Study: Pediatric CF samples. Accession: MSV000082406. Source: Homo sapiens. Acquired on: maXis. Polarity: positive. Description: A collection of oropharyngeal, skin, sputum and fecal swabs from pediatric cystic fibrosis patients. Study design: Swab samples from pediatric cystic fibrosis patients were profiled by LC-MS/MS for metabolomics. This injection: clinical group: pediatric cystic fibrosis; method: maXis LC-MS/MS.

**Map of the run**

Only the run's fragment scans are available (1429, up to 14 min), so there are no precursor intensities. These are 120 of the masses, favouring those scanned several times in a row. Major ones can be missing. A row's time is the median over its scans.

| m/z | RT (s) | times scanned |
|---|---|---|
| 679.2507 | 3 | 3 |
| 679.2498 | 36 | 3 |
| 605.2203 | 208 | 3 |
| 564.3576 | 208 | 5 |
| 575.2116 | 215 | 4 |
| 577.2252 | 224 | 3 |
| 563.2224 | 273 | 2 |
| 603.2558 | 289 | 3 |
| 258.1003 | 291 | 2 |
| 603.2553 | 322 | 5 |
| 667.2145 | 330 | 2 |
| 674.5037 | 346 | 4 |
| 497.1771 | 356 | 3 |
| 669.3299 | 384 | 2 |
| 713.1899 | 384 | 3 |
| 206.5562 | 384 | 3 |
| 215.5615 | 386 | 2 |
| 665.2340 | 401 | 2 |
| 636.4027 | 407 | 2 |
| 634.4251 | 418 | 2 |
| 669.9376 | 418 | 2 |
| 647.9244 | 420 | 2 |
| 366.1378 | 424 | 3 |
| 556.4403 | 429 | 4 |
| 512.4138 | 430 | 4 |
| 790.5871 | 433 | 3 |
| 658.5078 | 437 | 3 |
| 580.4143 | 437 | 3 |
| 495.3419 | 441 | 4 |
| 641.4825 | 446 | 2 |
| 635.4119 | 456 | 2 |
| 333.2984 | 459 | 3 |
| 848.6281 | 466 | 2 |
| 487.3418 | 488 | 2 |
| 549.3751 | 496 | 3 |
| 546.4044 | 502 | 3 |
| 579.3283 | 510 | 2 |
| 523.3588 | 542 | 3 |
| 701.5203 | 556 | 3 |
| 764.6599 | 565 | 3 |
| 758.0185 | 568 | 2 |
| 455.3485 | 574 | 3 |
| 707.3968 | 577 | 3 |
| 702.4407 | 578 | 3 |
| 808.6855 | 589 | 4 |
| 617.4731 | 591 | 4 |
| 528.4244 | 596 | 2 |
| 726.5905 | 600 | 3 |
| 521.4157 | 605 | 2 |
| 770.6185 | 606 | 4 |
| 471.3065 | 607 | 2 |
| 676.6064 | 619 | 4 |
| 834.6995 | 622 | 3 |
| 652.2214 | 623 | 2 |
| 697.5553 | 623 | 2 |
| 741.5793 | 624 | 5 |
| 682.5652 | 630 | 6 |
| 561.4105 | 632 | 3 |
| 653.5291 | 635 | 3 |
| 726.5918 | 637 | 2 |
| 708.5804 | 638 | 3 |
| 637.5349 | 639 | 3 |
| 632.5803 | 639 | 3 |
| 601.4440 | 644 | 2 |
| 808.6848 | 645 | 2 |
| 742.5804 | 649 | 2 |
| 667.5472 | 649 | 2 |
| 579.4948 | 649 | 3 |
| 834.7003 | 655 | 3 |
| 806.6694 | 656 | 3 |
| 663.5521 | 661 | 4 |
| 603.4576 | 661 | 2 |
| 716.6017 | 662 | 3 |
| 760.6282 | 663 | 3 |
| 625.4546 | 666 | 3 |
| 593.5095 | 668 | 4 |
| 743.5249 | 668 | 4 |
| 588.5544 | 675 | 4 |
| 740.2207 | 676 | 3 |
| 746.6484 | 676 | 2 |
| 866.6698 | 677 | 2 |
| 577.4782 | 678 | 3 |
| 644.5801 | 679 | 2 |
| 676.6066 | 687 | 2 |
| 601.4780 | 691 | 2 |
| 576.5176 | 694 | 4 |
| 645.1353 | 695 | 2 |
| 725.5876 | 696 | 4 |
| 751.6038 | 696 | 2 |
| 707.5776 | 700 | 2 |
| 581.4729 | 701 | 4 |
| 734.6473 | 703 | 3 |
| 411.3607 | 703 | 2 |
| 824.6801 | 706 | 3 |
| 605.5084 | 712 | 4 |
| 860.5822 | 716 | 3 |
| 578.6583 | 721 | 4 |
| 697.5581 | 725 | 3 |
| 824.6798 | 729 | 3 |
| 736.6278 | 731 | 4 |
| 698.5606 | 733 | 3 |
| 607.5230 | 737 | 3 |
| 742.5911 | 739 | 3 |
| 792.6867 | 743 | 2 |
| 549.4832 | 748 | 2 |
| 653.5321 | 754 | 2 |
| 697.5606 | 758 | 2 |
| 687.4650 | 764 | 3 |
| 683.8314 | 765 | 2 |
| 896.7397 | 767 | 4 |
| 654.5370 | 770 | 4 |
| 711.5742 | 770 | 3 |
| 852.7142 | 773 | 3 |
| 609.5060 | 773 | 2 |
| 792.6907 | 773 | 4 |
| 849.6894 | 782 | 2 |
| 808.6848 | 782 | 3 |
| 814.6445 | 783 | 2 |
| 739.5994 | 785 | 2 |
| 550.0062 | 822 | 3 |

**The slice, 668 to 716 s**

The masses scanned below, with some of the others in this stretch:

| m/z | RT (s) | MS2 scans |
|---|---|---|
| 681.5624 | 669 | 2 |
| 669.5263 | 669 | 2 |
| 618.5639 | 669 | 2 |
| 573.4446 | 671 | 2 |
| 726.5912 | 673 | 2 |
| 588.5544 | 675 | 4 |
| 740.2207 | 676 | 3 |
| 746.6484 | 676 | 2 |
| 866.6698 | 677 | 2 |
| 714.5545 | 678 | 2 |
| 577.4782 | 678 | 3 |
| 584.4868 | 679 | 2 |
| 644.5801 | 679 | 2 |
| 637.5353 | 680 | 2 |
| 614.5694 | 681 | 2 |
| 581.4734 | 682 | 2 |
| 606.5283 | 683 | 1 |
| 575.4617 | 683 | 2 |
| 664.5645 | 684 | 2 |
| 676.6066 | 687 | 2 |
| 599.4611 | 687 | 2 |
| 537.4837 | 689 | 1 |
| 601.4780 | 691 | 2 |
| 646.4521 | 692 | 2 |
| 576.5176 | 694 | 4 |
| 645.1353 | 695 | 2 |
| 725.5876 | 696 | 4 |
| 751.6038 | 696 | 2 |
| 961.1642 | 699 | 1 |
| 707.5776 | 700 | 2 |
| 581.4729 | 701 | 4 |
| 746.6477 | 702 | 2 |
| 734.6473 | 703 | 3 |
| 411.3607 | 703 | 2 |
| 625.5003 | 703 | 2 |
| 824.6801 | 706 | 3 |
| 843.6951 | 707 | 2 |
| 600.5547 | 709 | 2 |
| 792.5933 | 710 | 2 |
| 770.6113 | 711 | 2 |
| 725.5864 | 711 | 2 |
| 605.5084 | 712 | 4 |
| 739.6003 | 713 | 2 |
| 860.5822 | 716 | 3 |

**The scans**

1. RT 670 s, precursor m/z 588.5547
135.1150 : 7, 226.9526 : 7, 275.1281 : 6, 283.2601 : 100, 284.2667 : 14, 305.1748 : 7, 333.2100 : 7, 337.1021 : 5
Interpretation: Best ion formula, uncertain: C35H74NO5+. A better scan would help confirm this. Much of the strong signal is not assigned to this ion.

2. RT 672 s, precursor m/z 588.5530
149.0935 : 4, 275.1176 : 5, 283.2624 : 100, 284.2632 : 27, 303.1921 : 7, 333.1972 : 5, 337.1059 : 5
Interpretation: C35H74NO5+; most likely C35H70O5 as [M+NH4]+. No structure assigned. A better scan would help confirm this. (p = 0.83).
Candidates for C35H70O5 [M+NH4]+, with the chance of each: 2-[2-(2-tridecoxyethoxy)ethoxy]ethyl hexadecanoate, CCCCCCCCCCCCCCCC(=O)OCCOCCOCCOCCCCCCCCCCCCC, p=42%; other, p=58%
Fragment ions: 283.2624 = C18H35O2+

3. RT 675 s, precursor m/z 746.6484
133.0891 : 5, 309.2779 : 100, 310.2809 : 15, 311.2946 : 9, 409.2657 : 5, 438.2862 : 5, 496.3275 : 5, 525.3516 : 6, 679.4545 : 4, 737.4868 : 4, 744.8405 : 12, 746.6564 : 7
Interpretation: Ranked ion formulas (unconfirmed): C43H88NO8+ 0.12.

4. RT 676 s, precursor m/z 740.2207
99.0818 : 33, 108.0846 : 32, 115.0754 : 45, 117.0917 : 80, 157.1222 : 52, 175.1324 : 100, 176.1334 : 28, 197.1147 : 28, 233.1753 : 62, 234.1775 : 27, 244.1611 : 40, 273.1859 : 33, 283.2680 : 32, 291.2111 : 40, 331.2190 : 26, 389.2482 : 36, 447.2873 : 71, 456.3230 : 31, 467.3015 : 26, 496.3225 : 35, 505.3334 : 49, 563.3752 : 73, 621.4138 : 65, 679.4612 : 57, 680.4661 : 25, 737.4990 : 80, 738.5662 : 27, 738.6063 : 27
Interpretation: Low-mass fragments fit 157.1222 C9H17O2+, 115.0754 C6H11O2+.

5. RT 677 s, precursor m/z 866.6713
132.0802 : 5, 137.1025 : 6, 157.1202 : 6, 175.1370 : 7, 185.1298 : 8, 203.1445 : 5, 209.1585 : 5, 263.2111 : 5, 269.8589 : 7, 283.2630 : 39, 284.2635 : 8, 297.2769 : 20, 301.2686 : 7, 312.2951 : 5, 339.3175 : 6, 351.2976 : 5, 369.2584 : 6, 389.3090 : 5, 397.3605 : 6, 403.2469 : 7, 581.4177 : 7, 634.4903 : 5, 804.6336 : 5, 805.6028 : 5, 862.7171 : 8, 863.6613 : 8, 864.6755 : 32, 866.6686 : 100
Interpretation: Best ion formula, uncertain: C48H93NNaO10+. This ion alone may not settle the call.

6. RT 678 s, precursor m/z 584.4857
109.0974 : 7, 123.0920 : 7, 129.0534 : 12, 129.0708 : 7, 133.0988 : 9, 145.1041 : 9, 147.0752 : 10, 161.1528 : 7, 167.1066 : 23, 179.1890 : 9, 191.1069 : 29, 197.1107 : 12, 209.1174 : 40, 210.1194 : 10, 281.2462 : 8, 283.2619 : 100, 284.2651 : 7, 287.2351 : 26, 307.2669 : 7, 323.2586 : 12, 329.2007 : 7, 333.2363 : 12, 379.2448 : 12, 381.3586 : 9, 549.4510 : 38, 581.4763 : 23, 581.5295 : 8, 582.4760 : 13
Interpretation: Best ion formula, uncertain: C34H66NO6+. (p = 0.57).
Fragment ions: 129.0534 = C6H9O3+; 161.1528 = C9H21O2+; 167.1066 = C10H15O2+; 191.1069 = C12H15O2+; 209.1174 = C12H17O3+; 281.2462 = C18H33O2+; 283.2619 = C18H35O2+; 287.2351 = C20H31O+; 323.2586 = C20H35O3+; 549.4510 = C34H61O5+ loss of H2O + NH3

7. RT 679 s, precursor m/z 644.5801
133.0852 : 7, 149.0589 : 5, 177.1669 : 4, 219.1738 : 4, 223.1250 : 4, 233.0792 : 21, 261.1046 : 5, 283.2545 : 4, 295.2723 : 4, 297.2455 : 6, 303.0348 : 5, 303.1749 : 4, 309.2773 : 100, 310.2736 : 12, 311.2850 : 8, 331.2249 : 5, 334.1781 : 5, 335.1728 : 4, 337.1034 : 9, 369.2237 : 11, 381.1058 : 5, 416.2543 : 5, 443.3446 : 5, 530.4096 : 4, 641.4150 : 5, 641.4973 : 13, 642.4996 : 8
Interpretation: Ranked ion formulas (unconfirmed): C38H78NO6+ 0.80. Top candidate: [M+NH4]+ of C38H74O6. Under C38H78NO6+: assigned ions: 310.2736 C19H36NO2+, 309.2773 C20H37O2+, 219.1738 C15H23O+, 149.0589 C9H9O2+.

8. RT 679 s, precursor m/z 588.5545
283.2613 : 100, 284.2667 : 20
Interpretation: Tentatively 2-[2-(2-tridecoxyethoxy)ethoxy]ethyl hexadecanoate, CCCCCCCCCCCCCCCC(=O)OCCOCCOCCOCCCCCCCCCCCCC or a related isomer (C35H70O5, [M+NH4]+). (p = 0.51).
Fragment ions: 283.2613 = C18H35O2+

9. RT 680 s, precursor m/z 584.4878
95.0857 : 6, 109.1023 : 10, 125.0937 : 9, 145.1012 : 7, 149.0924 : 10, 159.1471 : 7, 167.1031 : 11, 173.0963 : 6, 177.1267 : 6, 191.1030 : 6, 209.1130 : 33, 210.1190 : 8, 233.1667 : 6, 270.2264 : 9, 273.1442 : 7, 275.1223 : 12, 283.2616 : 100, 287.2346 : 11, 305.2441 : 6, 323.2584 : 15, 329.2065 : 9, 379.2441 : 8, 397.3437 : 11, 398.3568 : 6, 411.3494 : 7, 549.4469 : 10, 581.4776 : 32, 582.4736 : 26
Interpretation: Low-mass fragments fit 145.1012 C11H13+, 95.0857 C7H11+.

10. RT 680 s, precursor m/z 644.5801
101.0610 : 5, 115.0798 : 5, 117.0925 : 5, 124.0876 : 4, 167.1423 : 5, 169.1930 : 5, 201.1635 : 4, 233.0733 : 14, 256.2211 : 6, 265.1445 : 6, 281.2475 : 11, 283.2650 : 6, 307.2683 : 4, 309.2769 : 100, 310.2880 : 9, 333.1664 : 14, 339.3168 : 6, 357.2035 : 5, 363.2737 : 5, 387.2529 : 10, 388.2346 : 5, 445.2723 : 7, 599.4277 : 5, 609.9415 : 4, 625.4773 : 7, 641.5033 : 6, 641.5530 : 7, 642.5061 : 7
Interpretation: Ranked ion formulas (unconfirmed): C38H78NO6+ 0.20.

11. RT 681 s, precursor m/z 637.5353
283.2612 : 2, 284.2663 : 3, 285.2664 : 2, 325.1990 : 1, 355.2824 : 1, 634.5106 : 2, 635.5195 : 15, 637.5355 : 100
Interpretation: Best ion formula, uncertain: C39H73O6+. A better scan would help confirm this.

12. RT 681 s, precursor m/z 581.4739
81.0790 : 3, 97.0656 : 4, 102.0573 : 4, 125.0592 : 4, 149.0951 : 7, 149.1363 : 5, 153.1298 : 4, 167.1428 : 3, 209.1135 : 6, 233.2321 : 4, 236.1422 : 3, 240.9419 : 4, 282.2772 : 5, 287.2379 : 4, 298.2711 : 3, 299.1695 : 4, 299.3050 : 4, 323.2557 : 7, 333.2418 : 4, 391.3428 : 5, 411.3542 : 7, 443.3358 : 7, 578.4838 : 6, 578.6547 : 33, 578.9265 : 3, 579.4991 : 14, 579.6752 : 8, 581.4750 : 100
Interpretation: Composition C33H66NaO6+; not identified further. This ion alone may not settle the call.

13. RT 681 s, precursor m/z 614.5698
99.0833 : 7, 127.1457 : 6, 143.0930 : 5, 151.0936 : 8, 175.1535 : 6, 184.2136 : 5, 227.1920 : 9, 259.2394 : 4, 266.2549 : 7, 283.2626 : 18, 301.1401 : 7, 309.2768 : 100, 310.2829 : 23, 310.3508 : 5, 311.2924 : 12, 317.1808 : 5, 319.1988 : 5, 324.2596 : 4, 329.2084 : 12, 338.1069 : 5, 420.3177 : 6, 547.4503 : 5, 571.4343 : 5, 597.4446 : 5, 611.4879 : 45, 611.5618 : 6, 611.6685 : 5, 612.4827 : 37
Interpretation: Best ion formula, uncertain: C37H76NO5+. (p = 0.62).
Fragment ions: 283.2626 = C18H35O2+; 309.2768 = C20H37O2+; 311.2924 = C20H39O2+

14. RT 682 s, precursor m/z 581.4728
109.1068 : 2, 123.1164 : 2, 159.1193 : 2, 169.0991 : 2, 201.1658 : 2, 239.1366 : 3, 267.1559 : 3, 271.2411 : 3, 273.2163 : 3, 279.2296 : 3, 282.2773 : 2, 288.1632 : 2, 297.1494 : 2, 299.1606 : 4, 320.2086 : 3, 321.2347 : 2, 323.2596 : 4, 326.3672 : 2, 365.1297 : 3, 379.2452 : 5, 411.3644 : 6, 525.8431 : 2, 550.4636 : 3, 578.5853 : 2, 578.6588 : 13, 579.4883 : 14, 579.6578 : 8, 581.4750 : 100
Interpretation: Composition C33H66NaO6+; not identified further. This ion alone may not settle the call.

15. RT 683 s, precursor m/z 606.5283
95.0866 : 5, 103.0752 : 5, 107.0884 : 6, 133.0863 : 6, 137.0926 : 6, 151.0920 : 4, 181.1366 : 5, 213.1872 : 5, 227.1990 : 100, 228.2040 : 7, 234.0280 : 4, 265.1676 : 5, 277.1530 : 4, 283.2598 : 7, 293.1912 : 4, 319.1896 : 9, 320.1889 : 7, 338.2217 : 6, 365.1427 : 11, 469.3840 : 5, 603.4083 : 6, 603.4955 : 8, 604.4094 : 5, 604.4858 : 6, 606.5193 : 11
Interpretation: Best ion formula, uncertain: C34H72NO7+. (p = 0.59).
Fragment ions: 103.0752 = C5H11O2+; 227.1990 = C14H27O2+

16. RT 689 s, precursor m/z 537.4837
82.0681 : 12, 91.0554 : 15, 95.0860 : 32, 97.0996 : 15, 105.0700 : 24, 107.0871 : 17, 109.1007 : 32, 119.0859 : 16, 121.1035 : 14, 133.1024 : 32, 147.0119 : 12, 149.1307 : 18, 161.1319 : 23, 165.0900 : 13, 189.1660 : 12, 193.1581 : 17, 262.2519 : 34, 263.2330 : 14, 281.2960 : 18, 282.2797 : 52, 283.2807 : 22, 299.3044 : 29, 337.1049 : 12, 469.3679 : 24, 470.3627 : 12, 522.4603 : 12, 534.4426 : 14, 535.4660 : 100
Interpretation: Low-mass fragments fit 161.1319 C12H17+, 119.0859 C9H11+, 109.1007 C8H13+, 105.0700 C8H9+, 95.0860 C7H11+.

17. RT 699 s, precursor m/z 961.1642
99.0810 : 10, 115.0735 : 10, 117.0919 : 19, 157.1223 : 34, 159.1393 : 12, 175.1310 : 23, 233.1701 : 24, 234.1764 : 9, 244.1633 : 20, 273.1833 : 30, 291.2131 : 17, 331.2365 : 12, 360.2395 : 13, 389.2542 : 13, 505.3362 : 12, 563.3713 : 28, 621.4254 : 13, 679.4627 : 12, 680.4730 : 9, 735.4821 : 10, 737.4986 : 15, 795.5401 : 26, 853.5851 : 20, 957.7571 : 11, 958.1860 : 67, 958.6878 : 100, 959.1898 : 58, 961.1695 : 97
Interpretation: Low-mass fragments fit 157.1223 C9H17O2+, 99.0810 C6H11O+.

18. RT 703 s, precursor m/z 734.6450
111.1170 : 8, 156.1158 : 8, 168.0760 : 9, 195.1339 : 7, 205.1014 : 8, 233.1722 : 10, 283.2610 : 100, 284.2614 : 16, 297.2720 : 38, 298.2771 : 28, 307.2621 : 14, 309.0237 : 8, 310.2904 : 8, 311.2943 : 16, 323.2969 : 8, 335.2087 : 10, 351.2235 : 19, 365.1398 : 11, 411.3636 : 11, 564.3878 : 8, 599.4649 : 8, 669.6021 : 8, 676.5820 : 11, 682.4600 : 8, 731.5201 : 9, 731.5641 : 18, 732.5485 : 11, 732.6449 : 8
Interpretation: Low-mass fragments fit 168.0760 C7H10N3O2+, 111.1170 C8H15+.

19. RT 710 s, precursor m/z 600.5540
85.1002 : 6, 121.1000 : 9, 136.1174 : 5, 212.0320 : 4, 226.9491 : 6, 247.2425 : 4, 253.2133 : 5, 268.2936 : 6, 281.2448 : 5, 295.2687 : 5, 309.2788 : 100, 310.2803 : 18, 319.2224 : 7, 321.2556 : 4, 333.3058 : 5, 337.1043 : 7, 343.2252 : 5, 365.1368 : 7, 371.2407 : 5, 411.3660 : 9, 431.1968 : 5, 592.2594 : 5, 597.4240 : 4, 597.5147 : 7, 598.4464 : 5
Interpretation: Best ion formula, uncertain: C36H74NO5+. (p = 0.65).
Fragment ions: 85.1002 = C6H13+; 121.1000 = C9H13+; 247.2425 = C18H31+; 309.2788 = C20H37O2+

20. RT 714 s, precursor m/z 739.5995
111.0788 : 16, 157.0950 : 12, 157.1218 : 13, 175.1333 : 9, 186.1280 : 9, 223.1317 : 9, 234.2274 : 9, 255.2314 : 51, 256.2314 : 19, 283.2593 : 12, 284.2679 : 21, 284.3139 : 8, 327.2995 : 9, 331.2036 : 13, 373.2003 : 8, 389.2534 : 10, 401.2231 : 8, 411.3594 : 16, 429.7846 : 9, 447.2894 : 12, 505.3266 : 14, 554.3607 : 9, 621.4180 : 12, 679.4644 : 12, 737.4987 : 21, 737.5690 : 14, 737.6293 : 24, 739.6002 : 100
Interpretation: Not annotated.

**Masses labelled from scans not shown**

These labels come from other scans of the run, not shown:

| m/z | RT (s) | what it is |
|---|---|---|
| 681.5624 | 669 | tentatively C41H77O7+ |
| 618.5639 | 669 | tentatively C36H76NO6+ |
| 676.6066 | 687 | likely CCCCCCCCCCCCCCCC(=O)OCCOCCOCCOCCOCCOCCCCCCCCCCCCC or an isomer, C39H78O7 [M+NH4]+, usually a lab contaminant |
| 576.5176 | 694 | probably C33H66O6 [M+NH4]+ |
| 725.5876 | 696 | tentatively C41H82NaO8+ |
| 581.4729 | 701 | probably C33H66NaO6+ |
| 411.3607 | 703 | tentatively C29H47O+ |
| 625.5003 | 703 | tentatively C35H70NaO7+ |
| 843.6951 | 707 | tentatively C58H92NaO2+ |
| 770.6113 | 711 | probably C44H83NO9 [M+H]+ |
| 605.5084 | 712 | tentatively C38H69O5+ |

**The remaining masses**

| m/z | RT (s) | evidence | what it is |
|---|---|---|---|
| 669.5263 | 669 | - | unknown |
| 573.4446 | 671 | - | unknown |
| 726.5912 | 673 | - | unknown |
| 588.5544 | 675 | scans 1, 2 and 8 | tentatively 2-[2-(2-tridecoxyethoxy)ethoxy]ethyl hexadecanoate or an isomer, C35H70O5 [M+NH4]+, usually a lab contaminant |
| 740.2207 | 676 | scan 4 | unknown |
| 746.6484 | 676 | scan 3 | unknown |
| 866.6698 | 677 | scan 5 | tentatively C48H93NNaO10+ |
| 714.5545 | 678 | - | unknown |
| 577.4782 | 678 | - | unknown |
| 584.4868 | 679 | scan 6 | tentatively C34H66NO6+ |
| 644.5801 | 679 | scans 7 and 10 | unknown |
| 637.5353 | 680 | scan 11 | tentatively C39H73O6+ |
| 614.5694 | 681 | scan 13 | tentatively C37H76NO5+ |
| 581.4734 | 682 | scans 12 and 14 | probably C33H66NaO6+ |
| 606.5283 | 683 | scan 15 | tentatively C34H72NO7+ |
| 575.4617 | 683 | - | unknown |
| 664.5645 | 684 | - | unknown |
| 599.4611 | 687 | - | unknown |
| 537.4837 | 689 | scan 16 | unknown |
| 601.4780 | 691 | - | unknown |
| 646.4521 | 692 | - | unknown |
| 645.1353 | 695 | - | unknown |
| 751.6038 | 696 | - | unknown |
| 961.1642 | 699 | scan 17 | unknown |
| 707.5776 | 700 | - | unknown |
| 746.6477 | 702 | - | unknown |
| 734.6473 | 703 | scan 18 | unknown |
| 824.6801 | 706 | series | probably a PEG-type polymer or detergent, in a series 44.026 Da apart in neutral mass |
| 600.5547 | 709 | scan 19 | tentatively C36H74NO5+ |
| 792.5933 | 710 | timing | probably [M+Na]+ of the molecule that gives 770.6113 (C44H83NO9) |
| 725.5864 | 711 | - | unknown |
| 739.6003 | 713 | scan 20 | unknown |
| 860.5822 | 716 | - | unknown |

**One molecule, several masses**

- At 711 s, 2 masses probably come from one molecule, C44H83NO9: 770.6113 [M+H]+ and 792.5933 [M+Na]+.